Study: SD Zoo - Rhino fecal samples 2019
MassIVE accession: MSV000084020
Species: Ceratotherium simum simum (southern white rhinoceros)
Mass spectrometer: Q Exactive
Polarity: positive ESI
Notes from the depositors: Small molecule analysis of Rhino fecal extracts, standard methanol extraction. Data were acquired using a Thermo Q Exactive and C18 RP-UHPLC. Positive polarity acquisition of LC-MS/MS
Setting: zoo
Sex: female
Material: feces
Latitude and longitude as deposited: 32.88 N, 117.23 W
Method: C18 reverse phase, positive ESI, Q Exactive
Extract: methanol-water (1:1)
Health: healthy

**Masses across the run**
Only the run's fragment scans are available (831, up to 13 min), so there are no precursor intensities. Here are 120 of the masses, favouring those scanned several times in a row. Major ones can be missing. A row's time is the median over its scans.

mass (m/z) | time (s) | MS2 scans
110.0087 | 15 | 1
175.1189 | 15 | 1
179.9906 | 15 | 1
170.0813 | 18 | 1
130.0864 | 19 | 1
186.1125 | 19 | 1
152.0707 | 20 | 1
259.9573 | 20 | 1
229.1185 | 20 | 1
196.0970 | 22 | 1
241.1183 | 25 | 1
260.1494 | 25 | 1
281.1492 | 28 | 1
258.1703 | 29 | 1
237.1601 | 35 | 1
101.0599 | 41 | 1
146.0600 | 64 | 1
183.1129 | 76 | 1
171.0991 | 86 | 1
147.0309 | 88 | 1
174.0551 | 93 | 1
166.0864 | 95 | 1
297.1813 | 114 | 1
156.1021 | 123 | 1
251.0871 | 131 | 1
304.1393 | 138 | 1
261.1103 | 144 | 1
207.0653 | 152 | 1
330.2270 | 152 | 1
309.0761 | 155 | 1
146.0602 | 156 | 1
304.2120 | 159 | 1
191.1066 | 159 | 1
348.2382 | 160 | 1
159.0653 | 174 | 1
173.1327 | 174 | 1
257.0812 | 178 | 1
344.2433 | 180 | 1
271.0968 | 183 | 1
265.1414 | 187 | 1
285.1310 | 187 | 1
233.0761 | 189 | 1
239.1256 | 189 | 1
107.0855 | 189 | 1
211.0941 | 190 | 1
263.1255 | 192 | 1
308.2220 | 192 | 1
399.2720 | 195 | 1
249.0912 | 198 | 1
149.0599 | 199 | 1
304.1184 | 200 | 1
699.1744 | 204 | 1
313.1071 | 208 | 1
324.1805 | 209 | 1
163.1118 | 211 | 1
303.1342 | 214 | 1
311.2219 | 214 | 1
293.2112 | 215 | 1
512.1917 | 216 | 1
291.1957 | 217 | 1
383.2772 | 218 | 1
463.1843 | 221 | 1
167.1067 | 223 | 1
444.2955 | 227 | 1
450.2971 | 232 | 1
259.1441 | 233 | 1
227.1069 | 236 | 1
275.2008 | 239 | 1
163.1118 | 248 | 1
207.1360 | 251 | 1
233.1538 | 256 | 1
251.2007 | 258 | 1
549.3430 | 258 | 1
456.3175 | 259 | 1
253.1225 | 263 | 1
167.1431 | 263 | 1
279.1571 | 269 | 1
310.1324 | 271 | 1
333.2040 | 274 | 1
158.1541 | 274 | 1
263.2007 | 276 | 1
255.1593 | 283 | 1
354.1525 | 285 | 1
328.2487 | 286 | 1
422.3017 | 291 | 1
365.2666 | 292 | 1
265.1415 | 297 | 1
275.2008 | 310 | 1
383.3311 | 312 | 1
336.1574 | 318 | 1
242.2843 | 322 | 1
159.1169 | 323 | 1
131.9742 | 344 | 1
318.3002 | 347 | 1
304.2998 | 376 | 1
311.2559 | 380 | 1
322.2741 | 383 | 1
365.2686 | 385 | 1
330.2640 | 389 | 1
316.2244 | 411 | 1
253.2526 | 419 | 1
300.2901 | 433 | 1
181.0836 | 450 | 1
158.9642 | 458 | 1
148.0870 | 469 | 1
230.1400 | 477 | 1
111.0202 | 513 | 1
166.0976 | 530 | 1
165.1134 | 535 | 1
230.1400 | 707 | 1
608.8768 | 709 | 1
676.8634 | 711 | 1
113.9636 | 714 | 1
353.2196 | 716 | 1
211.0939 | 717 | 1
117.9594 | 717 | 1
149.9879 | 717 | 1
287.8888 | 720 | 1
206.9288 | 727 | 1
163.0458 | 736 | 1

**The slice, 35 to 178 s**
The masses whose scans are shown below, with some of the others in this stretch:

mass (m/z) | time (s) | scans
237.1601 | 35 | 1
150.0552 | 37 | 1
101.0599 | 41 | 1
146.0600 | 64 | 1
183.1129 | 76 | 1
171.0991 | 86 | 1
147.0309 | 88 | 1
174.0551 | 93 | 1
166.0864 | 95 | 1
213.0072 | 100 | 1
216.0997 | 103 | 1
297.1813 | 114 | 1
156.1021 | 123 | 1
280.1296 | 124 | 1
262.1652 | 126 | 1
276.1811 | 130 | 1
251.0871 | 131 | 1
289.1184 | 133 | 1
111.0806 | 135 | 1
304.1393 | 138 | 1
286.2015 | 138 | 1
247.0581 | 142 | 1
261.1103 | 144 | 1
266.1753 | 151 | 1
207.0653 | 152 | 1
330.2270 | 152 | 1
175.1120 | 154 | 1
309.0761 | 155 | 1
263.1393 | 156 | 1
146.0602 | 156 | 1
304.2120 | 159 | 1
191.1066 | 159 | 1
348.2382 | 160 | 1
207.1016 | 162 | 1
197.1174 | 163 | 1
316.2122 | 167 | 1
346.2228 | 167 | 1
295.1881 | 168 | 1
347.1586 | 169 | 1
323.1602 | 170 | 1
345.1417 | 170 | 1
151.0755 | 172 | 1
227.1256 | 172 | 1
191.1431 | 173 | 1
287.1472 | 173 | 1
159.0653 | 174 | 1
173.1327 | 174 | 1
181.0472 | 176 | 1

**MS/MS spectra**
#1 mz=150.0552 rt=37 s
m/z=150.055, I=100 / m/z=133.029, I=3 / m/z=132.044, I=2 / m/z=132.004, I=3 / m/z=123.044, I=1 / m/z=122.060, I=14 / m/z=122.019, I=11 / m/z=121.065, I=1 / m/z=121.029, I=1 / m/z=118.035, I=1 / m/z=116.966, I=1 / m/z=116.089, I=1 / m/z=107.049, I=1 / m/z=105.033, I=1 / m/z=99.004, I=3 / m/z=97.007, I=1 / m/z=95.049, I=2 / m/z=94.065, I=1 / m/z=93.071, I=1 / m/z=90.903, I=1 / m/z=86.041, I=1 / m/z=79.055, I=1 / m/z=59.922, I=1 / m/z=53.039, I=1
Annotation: Composition C8H8NO2+; not identified further.

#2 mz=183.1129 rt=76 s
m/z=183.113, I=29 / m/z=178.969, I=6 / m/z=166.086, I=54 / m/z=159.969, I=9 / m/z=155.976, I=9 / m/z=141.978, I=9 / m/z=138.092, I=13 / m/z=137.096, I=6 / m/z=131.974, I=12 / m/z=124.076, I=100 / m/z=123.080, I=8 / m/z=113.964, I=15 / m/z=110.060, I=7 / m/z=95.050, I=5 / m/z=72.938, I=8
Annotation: Composition C9H15N2O2+; not identified further.

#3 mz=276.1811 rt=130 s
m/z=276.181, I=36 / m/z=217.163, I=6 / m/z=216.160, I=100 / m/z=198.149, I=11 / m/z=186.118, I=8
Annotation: Ion C13H26NO5+, likely [M+H]+ of C13H25NO5; structure open.

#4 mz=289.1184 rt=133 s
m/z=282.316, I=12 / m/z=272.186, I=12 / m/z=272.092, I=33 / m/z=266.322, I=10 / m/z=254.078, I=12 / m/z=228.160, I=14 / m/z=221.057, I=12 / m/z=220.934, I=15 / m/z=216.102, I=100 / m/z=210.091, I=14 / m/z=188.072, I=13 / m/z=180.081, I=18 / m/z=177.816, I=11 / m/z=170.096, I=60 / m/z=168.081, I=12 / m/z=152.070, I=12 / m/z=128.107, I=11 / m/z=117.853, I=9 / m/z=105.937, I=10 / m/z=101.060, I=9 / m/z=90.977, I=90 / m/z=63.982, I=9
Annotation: Peaks explained: 216.102 C13H14NO2+, 170.096 C12H12N+. Composition C15H17N2O4+; not identified further.
Chance of each structure for C15H16N2O4 [M+H]+: O=C(O)CCC1NC(C(=O)O)Cc2c1[nH]c1ccccc21 0.13; none of these 0.87

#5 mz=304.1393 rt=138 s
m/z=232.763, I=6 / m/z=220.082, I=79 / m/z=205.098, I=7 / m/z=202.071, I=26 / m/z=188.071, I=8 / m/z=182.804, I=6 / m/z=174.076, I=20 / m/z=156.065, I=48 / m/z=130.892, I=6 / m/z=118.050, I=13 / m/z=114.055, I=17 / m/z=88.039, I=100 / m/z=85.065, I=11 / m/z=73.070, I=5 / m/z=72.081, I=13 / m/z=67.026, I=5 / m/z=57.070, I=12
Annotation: Fragments: 220.082 C8H14NO6+, 156.065 C7H10NO3+, 88.039 C3H6NO2+. Composition C13H22NO7+; not identified further.

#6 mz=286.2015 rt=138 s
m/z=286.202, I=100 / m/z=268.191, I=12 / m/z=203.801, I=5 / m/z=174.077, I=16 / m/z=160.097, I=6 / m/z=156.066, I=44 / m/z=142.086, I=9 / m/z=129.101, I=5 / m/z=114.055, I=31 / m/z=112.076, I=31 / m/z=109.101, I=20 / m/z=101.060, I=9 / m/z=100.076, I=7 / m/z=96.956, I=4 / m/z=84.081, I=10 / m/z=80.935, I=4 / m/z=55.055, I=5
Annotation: Composition C15H28NO4+; not identified further.

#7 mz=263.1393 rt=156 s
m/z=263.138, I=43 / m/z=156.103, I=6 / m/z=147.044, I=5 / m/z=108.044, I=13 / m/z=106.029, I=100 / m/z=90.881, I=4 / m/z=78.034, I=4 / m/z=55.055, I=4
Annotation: Ion C14H19N2O3+, likely [M+H]+ of C14H18N2O3; structure open. Class: Pyridines and derivatives.
Chance of each structure for C14H18N2O3 [M+H]+: 3-[1-(pyridine-3-carbonyl)piperidin-3-yl]propanoic acid, O=C(O)CCC1CCCN(C(=O)c2cccnc2)C1 0.23; 3-[1-(pyridine-3-carbonyl)piperidin-4-yl]propanoic acid, O=C(O)CCC1CCN(C(=O)c2cccnc2)CC1 0.06; none of these 0.71

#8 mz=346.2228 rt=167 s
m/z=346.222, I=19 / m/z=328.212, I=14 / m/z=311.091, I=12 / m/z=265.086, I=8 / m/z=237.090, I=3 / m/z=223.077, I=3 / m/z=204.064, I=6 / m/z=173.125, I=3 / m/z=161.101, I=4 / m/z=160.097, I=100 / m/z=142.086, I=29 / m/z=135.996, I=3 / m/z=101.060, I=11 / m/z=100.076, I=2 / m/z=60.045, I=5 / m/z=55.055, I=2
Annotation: Best ion formula, uncertain: C17H32NO6+. Another ion of the same compound would help confirm this.

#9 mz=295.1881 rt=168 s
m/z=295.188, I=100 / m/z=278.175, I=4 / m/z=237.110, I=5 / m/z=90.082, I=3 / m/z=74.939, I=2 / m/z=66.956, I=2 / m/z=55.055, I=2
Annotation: Best ion formula, uncertain: C15H28NaO4+.

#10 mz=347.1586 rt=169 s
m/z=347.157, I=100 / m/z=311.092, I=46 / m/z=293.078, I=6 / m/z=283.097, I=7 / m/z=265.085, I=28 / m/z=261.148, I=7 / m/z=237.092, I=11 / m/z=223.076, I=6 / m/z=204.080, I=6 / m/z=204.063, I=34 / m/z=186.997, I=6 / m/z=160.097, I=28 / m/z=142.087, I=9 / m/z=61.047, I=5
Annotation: By mass alone: 160.097 C7H14NO3+, 142.087 C7H12NO2+.

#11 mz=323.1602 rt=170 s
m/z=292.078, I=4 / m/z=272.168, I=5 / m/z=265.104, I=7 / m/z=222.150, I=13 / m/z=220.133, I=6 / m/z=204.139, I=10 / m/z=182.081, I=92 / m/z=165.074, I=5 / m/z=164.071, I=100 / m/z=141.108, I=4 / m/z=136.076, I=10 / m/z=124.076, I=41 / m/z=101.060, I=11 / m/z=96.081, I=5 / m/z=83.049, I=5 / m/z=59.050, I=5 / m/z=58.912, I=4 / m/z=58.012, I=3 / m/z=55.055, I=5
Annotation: Best ion formula, uncertain: C16H23N2O5+.

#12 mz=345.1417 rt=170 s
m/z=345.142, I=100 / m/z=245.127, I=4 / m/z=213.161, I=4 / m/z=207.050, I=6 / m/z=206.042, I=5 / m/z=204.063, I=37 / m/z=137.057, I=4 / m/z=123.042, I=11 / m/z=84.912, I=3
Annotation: Fragment formulas: 204.063 C9H11NNaO3+, 123.042 C5H8NaO2+. Best ion formula, uncertain: C16H22N2NaO5+.
Chance of each structure for C16H22N2O5 [M+Na]+: CC(=O)NC(C(=O)NC(Cc1ccc(O)cc1)C(=O)O)C(C)C (in silico) 0.10; CCC(C)C(NC=O)C(=O)NC(Cc1ccc(O)cc1)C(=O)O (in silico) 0.03; none of these 0.87

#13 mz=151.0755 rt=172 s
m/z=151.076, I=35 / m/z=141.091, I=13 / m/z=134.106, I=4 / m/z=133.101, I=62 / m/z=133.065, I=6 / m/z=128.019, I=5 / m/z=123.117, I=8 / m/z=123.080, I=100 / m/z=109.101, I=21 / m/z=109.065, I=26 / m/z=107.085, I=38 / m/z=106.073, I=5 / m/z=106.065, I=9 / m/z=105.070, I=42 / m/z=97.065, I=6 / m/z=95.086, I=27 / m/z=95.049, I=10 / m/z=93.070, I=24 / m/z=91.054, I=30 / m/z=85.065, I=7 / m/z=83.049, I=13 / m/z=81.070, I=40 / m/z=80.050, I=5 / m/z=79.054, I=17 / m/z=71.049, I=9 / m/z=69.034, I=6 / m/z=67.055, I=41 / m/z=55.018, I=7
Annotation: Composition C9H11O2+; not identified further.

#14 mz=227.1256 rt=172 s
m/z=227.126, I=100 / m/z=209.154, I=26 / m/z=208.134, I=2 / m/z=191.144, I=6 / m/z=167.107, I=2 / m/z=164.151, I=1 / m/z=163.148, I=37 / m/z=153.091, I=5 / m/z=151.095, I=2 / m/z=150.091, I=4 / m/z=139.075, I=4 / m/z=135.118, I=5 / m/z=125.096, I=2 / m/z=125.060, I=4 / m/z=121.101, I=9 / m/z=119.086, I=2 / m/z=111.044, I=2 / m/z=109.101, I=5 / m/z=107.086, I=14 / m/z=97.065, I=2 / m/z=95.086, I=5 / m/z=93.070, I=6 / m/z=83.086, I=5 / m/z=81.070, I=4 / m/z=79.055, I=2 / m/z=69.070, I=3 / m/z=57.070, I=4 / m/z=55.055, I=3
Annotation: Best ion formula, uncertain: C10H20NaO4+. This spectrum alone may not be enough to confirm it.

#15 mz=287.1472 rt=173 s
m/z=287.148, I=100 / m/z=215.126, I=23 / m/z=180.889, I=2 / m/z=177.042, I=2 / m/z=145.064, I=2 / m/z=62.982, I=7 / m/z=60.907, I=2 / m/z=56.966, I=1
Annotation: Ion C12H24NaO6+, likely [M+Na]+ of C12H24O6; structure open. A better scan would help confirm this.
Chance of each structure for C12H24O6 [M+Na]+: 3-[2-[2-(2-propoxyethoxy)ethoxy]ethoxy]propanoic acid, CCCOCCOCCOCCOCCC(=O)O 0.36; none of these 0.64

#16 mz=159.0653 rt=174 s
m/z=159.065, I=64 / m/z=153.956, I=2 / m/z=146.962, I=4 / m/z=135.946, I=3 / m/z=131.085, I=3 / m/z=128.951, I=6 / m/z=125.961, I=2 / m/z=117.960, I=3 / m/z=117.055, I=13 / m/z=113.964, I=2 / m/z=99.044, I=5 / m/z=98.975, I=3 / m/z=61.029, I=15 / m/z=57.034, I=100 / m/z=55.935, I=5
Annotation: Losses from the precursor: C2H2O to 117.055. Fragment formulas: 61.029 C2H5O2+, 57.034 C3H5O+. Best ion formula, uncertain: C7H11O4+. Possibly formed in the source.

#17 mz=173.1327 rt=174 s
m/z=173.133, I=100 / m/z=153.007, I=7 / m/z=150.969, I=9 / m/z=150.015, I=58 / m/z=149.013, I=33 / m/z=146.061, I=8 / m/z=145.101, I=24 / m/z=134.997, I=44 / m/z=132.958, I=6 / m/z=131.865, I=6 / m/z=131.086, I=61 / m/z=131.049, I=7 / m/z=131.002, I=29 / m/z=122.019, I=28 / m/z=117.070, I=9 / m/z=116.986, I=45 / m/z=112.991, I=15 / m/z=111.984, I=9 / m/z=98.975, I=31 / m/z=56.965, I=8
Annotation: Losses from the precursor: C2H4 to 145.101, C3H6 to 131.086, C4H8 to 117.070. Composition C13H17+; not identified further. Much of the strong signal is not assigned to this ion.

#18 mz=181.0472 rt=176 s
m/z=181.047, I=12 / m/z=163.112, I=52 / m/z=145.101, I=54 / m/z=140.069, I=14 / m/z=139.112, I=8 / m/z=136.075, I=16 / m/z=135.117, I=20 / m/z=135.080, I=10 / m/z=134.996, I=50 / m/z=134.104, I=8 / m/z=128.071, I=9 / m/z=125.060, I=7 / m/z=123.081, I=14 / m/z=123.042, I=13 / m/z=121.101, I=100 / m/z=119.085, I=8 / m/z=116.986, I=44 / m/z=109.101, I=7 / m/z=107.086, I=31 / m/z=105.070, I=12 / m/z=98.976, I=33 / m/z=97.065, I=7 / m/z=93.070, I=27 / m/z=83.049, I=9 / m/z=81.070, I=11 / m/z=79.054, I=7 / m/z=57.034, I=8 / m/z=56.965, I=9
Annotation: Composition C7H10NaO4+; not identified further. Possibly formed in the source. Much of the strong signal is not assigned to this ion.

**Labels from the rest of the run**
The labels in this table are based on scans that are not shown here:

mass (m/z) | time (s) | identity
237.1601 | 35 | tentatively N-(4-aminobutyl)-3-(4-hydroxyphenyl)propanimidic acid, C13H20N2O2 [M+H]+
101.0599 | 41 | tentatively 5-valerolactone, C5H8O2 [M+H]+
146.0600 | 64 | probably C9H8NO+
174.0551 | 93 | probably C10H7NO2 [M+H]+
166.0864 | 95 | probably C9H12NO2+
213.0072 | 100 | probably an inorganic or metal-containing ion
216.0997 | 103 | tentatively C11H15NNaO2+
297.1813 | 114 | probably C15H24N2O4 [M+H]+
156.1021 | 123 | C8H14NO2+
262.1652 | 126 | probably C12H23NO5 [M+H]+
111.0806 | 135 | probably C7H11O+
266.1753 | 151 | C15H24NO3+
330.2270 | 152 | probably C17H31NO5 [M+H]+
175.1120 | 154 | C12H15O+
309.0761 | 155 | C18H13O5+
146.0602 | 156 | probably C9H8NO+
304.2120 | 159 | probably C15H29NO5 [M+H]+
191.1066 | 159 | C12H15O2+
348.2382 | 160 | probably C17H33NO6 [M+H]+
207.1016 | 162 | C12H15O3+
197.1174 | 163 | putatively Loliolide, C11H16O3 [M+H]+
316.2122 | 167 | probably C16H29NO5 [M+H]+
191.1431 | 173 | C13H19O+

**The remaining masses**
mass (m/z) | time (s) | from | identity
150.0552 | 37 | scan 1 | C8H8NO2+
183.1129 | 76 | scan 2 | C9H15N2O2+
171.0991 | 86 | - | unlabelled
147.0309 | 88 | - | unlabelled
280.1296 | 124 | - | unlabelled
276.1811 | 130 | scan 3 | probably C13H25NO5 [M+H]+
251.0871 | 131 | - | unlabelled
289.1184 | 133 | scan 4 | C15H17N2O4+
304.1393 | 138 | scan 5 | C13H22NO7+
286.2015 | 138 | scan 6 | C15H28NO4+
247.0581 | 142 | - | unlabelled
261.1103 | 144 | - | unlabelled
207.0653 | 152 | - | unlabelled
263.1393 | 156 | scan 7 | probably C14H18N2O3 [M+H]+
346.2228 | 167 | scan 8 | tentatively C17H32NO6+
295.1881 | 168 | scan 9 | tentatively C15H28NaO4+
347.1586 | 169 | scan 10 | unlabelled
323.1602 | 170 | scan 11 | tentatively C16H23N2O5+
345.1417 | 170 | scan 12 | tentatively C16H22N2NaO5+
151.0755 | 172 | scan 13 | C9H11O2+
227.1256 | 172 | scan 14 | tentatively C10H20NaO4+
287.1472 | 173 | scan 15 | probably C12H24O6 [M+Na]+
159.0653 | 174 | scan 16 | tentatively C7H11O4+
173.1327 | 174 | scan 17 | probably C13H17+ (the spectrum may be mixed)
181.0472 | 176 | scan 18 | probably C7H10NaO4+ (the spectrum may be mixed)